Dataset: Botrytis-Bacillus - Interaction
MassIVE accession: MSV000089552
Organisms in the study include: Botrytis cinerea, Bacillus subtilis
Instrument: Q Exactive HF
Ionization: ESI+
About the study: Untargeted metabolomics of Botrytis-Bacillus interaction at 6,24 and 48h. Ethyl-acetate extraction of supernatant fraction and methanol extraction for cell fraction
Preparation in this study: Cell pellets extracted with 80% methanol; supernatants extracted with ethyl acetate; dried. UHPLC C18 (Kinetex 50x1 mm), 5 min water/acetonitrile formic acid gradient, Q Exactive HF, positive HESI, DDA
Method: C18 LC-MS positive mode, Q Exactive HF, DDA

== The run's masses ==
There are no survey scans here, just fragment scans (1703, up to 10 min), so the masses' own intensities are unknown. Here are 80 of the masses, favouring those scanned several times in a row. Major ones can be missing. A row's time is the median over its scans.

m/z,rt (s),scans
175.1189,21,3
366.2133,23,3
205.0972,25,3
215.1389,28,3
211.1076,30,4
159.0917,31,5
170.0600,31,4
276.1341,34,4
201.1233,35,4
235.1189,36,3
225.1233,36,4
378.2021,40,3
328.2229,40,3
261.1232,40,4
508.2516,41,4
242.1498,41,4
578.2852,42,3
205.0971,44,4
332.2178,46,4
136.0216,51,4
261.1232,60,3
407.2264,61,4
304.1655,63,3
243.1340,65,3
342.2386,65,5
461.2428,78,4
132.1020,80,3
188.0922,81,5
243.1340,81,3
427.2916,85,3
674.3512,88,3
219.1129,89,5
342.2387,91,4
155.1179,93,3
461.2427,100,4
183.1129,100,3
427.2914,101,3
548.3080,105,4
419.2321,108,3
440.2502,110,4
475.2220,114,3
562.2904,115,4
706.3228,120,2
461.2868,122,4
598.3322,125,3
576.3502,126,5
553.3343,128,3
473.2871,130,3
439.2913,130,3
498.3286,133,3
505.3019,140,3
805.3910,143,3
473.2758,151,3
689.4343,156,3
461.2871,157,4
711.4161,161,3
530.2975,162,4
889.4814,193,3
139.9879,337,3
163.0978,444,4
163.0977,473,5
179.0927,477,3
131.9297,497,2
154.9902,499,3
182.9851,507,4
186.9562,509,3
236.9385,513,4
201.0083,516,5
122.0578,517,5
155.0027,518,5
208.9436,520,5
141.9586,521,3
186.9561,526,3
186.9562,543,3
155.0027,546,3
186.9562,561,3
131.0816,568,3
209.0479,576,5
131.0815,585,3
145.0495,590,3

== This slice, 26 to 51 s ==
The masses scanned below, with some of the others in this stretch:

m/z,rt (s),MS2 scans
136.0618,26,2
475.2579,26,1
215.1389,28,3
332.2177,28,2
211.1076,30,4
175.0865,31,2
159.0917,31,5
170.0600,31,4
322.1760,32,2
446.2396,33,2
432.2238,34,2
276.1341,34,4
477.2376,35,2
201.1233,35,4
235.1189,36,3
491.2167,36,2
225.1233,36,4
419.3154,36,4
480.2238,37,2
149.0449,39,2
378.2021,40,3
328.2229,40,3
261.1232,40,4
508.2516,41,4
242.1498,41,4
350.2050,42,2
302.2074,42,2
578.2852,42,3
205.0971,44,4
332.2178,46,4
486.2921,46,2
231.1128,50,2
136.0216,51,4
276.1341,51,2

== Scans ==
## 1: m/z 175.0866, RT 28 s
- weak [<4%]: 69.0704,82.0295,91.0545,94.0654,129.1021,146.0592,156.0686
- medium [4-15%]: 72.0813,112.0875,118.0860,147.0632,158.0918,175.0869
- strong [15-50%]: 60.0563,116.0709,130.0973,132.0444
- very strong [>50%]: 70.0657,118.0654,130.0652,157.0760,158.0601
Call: Tentatively 2-amino-1-(1H-indol-3-yl)ethanone, NCC(=O)c1c[nH]c2ccccc12 (C10H10N2O, [M+H]+). Confidence 0.67.
Peak formulas, by exact mass:
- m/z 70.0657 C4H8N+
- m/z 118.0654 C8H8N+ loss of C2H3NO
- m/z 130.0652 C9H8N+ loss of CH3NO
- m/z 132.0444 C8H6NO+ loss of C2H5N
- m/z 157.0760 C10H9N2+ loss of H2O
- m/z 158.0601 C10H8NO+ loss of NH3
- m/z 175.0869 C10H11N2O+ precursor
Structure candidates for C10H10N2O [M+H]+, most likely first:
- 2-amino-1-(1H-indol-3-yl)ethanone, NCC(=O)c1c[nH]c2ccccc12: 67%
- something else: 33%

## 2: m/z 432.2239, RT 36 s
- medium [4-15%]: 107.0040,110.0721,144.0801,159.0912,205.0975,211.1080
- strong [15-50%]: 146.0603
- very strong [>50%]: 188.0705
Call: Tentatively CC(C)CC(NC(=O)C(N)CC(N)=O)C(=O)NC(Cc1c[nH]c2ccccc12)C(=O)O or a related isomer (C21H29N5O5, [M+H]+). Confidence 0.51.
Peak formulas, by exact mass:
- m/z 110.0721 C5H8N3+
- m/z 144.0801 C10H10N+
- m/z 146.0603 C9H8NO+
- m/z 159.0912 C10H11N2+
- m/z 188.0705 C11H10NO2+
- m/z 205.0975 C11H13N2O2+
- m/z 211.1080 C10H15N2O3+
Structure candidates for C21H29N5O5 [M+H]+, most likely first:
- CC(C)CC(NC(=O)C(N)CC(N)=O)C(=O)NC(Cc1c[nH]c2ccccc12)C(=O)O: 6%
- CCC(C)C(NC(=O)C(N)CC(N)=O)C(=O)NC(Cc1c[nH]c2ccccc12)C(=O)O: 6%
- CC(C)CC(N)C(=O)NC(CC(N)=O)C(=O)NC(Cc1c[nH]c2ccccc12)C(=O)O: 4%
- something else: 84%

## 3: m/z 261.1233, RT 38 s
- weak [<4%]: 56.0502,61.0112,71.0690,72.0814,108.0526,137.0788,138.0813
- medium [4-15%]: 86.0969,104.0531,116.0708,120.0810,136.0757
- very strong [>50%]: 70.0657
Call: Tentatively cyclo(tyrosyl-prolyl), O=C1NC(Cc2ccc(O)cc2)C(=O)N2CCCC12 or a related isomer (C14H16N2O3, [M+H]+). Confidence 0.68. Class: Carboxylic acids and derivatives.
Peak formulas, by exact mass:
- m/z 70.0657 C4H8N+
- m/z 86.0969 C5H12N+
- m/z 116.0708 C5H10NO2+
- m/z 120.0810 C8H10N+
- m/z 136.0757 C8H10NO+

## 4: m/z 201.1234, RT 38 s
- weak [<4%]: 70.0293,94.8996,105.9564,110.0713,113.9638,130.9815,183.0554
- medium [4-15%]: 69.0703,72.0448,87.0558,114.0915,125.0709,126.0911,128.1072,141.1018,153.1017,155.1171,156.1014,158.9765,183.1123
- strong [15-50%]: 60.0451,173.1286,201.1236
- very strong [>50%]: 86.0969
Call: Ion C9H17N2O3+, likely [M+H]+ of C9H16N2O3; structure open. Confidence 0.90. Class: Carboxylic acids and derivatives.
Peak formulas, by exact mass:
- m/z 60.0451 C2H6NO+
- m/z 69.0703 C5H9+
- m/z 72.0448 C3H6NO+
- m/z 86.0969 C5H12N+
- m/z 87.0558 C3H7N2O+
- m/z 114.0915 C6H12NO+ loss of C3H5NO2
- m/z 125.0709 C6H9N2O+ loss of C3H8O2
- m/z 126.0911 C7H12NO+ loss of C2H5NO2
- m/z 128.1072 C7H14NO+ loss of C2H3NO2
- m/z 141.1018 C7H13N2O+ loss of C2H4O2
- m/z 153.1017 C8H13N2O+ loss of CH4O2
- m/z 156.1014 C8H14NO2+ loss of CH3NO
- m/z 173.1286 C8H17N2O2+ loss of CO
- m/z 183.1123 C9H15N2O2+ loss of H2O
- m/z 201.1236 C9H17N2O3+ precursor

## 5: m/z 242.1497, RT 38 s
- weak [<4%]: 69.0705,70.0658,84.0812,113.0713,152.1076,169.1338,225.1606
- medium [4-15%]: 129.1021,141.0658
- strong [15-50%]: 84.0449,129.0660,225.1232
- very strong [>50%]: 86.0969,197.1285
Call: Tentatively CC(C)CC1NC(=O)C(CCC(N)=O)NC1=O or a related isomer (C11H19N3O3, [M+H]+). Confidence 0.64. Class: Carboxylic acids and derivatives.
Peak formulas, by exact mass:
- m/z 84.0449 C4H6NO+
- m/z 86.0969 C5H12N+
- m/z 129.0660 C5H9N2O2+
- m/z 129.1021 C6H13N2O+
- m/z 141.0658 C6H9N2O2+
- m/z 197.1285 C10H17N2O2+ loss of CH3NO
- m/z 225.1232 C11H17N2O3+ loss of NH3

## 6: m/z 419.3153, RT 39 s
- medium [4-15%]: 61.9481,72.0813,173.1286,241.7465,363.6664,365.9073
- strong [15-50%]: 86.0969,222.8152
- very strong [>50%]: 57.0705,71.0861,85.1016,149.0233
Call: By mass alone: 173.1286 C8H17N2O2+, 86.0969 C5H12N+, 85.1016 C6H13+, 72.0813 C4H10N+, 71.0861 C5H11+.

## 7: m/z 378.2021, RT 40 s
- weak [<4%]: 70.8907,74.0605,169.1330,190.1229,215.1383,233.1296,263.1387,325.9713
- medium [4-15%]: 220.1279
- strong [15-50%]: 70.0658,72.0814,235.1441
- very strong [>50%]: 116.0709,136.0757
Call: Ion C19H28N3O5+, likely [M+H]+ of C19H27N3O5; structure open. Confidence 1.00. Class: Carboxylic acids and derivatives.
Peak formulas, by exact mass:
- m/z 70.0658 C4H8N+
- m/z 72.0814 C4H10N+
- m/z 116.0709 C5H10NO2+
- m/z 136.0757 C8H10NO+
- m/z 235.1441 C13H19N2O2+
Structure candidates for C19H27N3O5 [M+H]+, most likely first:
- Val-Tyr-Pro, CC(C)C(N)C(=O)NC(Cc1ccc(O)cc1)C(=O)N1CCCC1C(=O)O: 27%
- Tyr-Val-Pro, CC(C)C(NC(=O)C(N)Cc1ccc(O)cc1)C(=O)N1CCCC1C(=O)O: 20%
- something else: 53%

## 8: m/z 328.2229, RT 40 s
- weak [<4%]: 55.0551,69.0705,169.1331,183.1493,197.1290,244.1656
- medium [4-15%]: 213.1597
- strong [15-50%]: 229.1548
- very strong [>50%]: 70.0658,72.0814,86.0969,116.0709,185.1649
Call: Ion C16H30N3O4+, likely [M+H]+ of C16H29N3O4; structure open. Confidence 0.99. Class: Carboxylic acids and derivatives.
Peak formulas, by exact mass:
- m/z 70.0658 C4H8N+
- m/z 72.0814 C4H10N+
- m/z 86.0969 C5H12N+
- m/z 116.0709 C5H10NO2+
- m/z 185.1649 C10H21N2O+
- m/z 213.1597 C11H21N2O2+
- m/z 229.1548 C11H21N2O3+ loss of C5H9NO
Structure candidates for C16H29N3O4 [M+H]+, most likely first:
- Ile-Val-Pro, CCC(C)C(N)C(=O)NC(C(=O)N1CCCC1C(=O)O)C(C)C: 10%
- Val-Ile-Pro, CCC(C)C(NC(=O)C(N)C(C)C)C(=O)N1CCCC1C(=O)O: 8%
- Leu-Val-Pro, CC(C)CC(N)C(=O)NC(C(=O)N1CCCC1C(=O)O)C(C)C: 6%
- Val-Leu-Pro, CC(C)CC(NC(=O)C(N)C(C)C)C(=O)N1CCCC1C(=O)O: 4%
- something else: 72%

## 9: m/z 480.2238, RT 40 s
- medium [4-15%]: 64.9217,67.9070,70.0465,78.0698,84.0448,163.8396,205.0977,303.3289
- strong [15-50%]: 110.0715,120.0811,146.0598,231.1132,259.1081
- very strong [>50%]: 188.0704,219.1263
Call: Tentatively NC(=O)CCC(N)C(=O)NC(Cc1ccccc1)C(=O)NC(Cc1c[nH]c2ccccc12)C(=O)O or a related isomer (C25H29N5O5, [M+H]+). Confidence 0.52.
Peak formulas, by exact mass:
- m/z 84.0448 C4H6NO+
- m/z 110.0715 C5H8N3+
- m/z 120.0811 C8H10N+
- m/z 146.0598 C9H8NO+
- m/z 188.0704 C11H10NO2+
- m/z 205.0977 C11H13N2O2+
- m/z 219.1263 C13H17NO2+•
- m/z 231.1132 C13H15N2O2+
- m/z 259.1081 C14H15N2O3+
Structure candidates, most likely first:
- NC(=O)CCC(N)C(=O)NC(Cc1ccccc1)C(=O)NC(Cc1c[nH]c2ccccc12)C(=O)O as [M+H]+: 41%
- O=C(CCC1NC(=O)C(Cc2ccccc2)NC1=O)NC(Cc1c[nH]c2ccccc12)C(=O)O as [M+NH4]+: 6%
- something else: 53%

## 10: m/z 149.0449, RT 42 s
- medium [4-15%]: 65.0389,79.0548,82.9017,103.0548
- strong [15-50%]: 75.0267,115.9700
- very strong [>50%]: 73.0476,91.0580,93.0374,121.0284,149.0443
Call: By mass alone: 79.0548 C6H7+.

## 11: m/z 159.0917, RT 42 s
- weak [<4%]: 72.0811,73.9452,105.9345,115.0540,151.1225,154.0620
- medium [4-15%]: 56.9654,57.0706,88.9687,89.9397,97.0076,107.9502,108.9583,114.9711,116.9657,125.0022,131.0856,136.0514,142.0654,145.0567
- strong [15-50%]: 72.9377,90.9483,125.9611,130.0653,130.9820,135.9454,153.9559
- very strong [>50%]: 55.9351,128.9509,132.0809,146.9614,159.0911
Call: Likely inorganic or metal-containing ion. Confidence 0.80.

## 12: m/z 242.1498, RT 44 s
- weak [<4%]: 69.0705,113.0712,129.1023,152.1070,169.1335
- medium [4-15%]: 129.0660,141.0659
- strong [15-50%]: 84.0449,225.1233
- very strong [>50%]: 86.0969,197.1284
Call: Tentatively CC(C)CC1NC(=O)C(CCC(N)=O)NC1=O or a related isomer (C11H19N3O3, [M+H]+). Confidence 0.64. Class: Carboxylic acids and derivatives.
Peak formulas, by exact mass:
- m/z 84.0449 C4H6NO+
- m/z 86.0969 C5H12N+
- m/z 129.0660 C5H9N2O2+
- m/z 141.0659 C6H9N2O2+
- m/z 197.1284 C10H17N2O2+ loss of CH3NO
- m/z 225.1233 C11H17N2O3+ loss of NH3

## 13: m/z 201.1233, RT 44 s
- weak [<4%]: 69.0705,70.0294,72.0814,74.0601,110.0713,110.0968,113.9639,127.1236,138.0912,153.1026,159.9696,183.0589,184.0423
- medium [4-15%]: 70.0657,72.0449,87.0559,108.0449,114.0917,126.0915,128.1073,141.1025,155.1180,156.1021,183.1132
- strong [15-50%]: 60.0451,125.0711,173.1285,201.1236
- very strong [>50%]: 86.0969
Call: Ion C9H17N2O3+, likely [M+H]+ of C9H16N2O3; structure open. Confidence 0.89.
Peak formulas, by exact mass:
- m/z 60.0451 C2H6NO+
- m/z 70.0657 C4H8N+
- m/z 72.0449 C3H6NO+
- m/z 86.0969 C5H12N+
- m/z 87.0559 C3H7N2O+
- m/z 108.0449 C6H6NO+
- m/z 114.0917 C6H12NO+ loss of C3H5NO2
- m/z 125.0711 C6H9N2O+ loss of C3H8O2
- m/z 126.0915 C7H12NO+ loss of C2H5NO2
- m/z 128.1073 C7H14NO+ loss of C2H3NO2
- m/z 141.1025 C7H13N2O+ loss of C2H4O2
- m/z 155.1180 C8H15N2O+ loss of CH2O2
- m/z 156.1021 C8H14NO2+ loss of CH3NO
- m/z 173.1285 C8H17N2O2+ loss of CO
- m/z 183.1132 C9H15N2O2+ loss of H2O
- m/z 201.1236 C9H17N2O3+ precursor

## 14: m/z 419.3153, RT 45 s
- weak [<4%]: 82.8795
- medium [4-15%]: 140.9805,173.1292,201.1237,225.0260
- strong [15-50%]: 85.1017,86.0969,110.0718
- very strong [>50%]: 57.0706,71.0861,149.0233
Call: By mass alone: 173.1292 C8H17N2O2+, 110.0718 C5H8N3+, 86.0969 C5H12N+, 85.1017 C6H13+, 71.0861 C5H11+.

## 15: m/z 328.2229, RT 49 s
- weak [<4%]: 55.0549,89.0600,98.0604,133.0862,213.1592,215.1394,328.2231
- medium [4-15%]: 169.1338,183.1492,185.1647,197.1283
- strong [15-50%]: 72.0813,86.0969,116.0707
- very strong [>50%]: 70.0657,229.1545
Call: Tentatively Diprotin B, CC(C)CC(NC(=O)C1CCCN1C(=O)C(N)C(C)C)C(=O)O or a related isomer (C16H29N3O4, [M+H]+). Confidence 0.52. Class: Carboxylic acids and derivatives.
Peak formulas, by exact mass:
- m/z 70.0657 C4H8N+
- m/z 72.0813 C4H10N+
- m/z 86.0969 C5H12N+
- m/z 116.0707 C5H10NO2+
- m/z 169.1338 C9H17N2O+
- m/z 183.1492 C10H19N2O+
- m/z 185.1647 C10H21N2O+
- m/z 197.1283 C10H17N2O2+
- m/z 229.1545 C11H21N2O3+ loss of C5H9NO
- m/z 328.2231 C16H30N3O4+ precursor
Structure candidates for C16H29N3O4 [M+H]+, most likely first:
- Diprotin B, CC(C)CC(NC(=O)C1CCCN1C(=O)C(N)C(C)C)C(=O)O: 30%
- CCC(C)C(NC(=O)C1CCCN1C(=O)C(N)C(C)C)C(=O)O: 11%
- something else: 59%

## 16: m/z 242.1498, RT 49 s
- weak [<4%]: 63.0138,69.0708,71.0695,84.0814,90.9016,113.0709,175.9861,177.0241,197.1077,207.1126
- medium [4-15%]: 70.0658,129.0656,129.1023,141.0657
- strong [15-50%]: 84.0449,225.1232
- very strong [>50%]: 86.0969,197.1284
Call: Tentatively CC(C)CC1NC(=O)C(CCC(N)=O)NC1=O or a related isomer (C11H19N3O3, [M+H]+). Confidence 0.63. Class: Carboxylic acids and derivatives.
Peak formulas, by exact mass:
- m/z 70.0658 C4H8N+
- m/z 84.0449 C4H6NO+
- m/z 86.0969 C5H12N+
- m/z 129.0656 C5H9N2O2+
- m/z 129.1023 C6H13N2O+
- m/z 141.0657 C6H9N2O2+
- m/z 197.1284 C10H17N2O2+ loss of CH3NO
- m/z 225.1232 C11H17N2O3+ loss of NH3

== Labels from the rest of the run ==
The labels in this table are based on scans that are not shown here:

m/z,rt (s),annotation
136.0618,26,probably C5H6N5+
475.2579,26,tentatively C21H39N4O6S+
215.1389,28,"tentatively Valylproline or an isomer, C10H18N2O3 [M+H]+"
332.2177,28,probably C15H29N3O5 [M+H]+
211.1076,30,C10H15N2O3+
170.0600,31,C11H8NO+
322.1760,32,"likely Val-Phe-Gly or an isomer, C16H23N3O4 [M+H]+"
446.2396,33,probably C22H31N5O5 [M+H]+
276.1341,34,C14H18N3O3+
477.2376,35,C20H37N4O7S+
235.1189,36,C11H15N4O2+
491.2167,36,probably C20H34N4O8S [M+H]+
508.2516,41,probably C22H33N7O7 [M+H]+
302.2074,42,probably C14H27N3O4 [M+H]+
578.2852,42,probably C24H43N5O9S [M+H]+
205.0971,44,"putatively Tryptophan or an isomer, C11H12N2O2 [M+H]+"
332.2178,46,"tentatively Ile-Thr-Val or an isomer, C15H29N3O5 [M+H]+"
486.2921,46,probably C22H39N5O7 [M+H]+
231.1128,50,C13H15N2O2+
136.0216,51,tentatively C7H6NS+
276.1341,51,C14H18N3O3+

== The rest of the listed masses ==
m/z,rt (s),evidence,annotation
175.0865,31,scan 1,"tentatively 2-amino-1-(1H-indol-3-yl)ethanone, C10H10N2O [M+H]+"
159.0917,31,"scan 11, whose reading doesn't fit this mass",not assigned
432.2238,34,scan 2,"tentatively CC(C)CC(NC(=O)C(N)CC(N)=O)C(=O)NC(Cc1c[nH]c2ccccc12)C(=O)O or an isomer, C21H29N5O5 [M+H]+"
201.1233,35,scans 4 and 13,probably C9H16N2O3 [M+H]+
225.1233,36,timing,probably [M+H-NH3]+ of the molecule that gives 242.1498 (tentatively CC(C)CC1NC(=O)C(CCC(N)=O)NC1=O or an isomer)
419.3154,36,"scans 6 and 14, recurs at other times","not assigned (perhaps background, or a peak's tail)"
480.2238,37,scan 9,"tentatively NC(=O)CCC(N)C(=O)NC(Cc1ccccc1)C(=O)NC(Cc1c[nH]c2ccccc12)C(=O)O or an isomer, C25H29N5O5 [M+H]+"
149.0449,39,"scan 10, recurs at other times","not assigned (perhaps background, or a peak's tail)"
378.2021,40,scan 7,probably C19H27N3O5 [M+H]+
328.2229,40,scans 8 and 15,"tentatively Diprotin B or an isomer, C16H29N3O4 [M+H]+"
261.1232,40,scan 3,"tentatively cyclo(tyrosyl-prolyl) or an isomer, C14H16N2O3 [M+H]+"
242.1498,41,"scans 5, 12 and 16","tentatively CC(C)CC1NC(=O)C(CCC(N)=O)NC1=O or an isomer, C11H19N3O3 [M+H]+"
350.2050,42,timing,probably [M+Na]+ of the molecule that gives 328.2229 (tentatively Diprotin B or an isomer)

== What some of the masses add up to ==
- At 40 s, 2 masses probably come from one molecule, tentatively Diprotin B or an isomer (C16H29N3O4): 328.2229 [M+H]+ and 350.2050 [M+Na]+.
- At 41 s, 2 masses probably come from one molecule, tentatively CC(C)CC1NC(=O)C(CCC(N)=O)NC1=O or an isomer (C11H19N3O3): 242.1498 [M+H]+ and 225.1233 [M+H-NH3]+.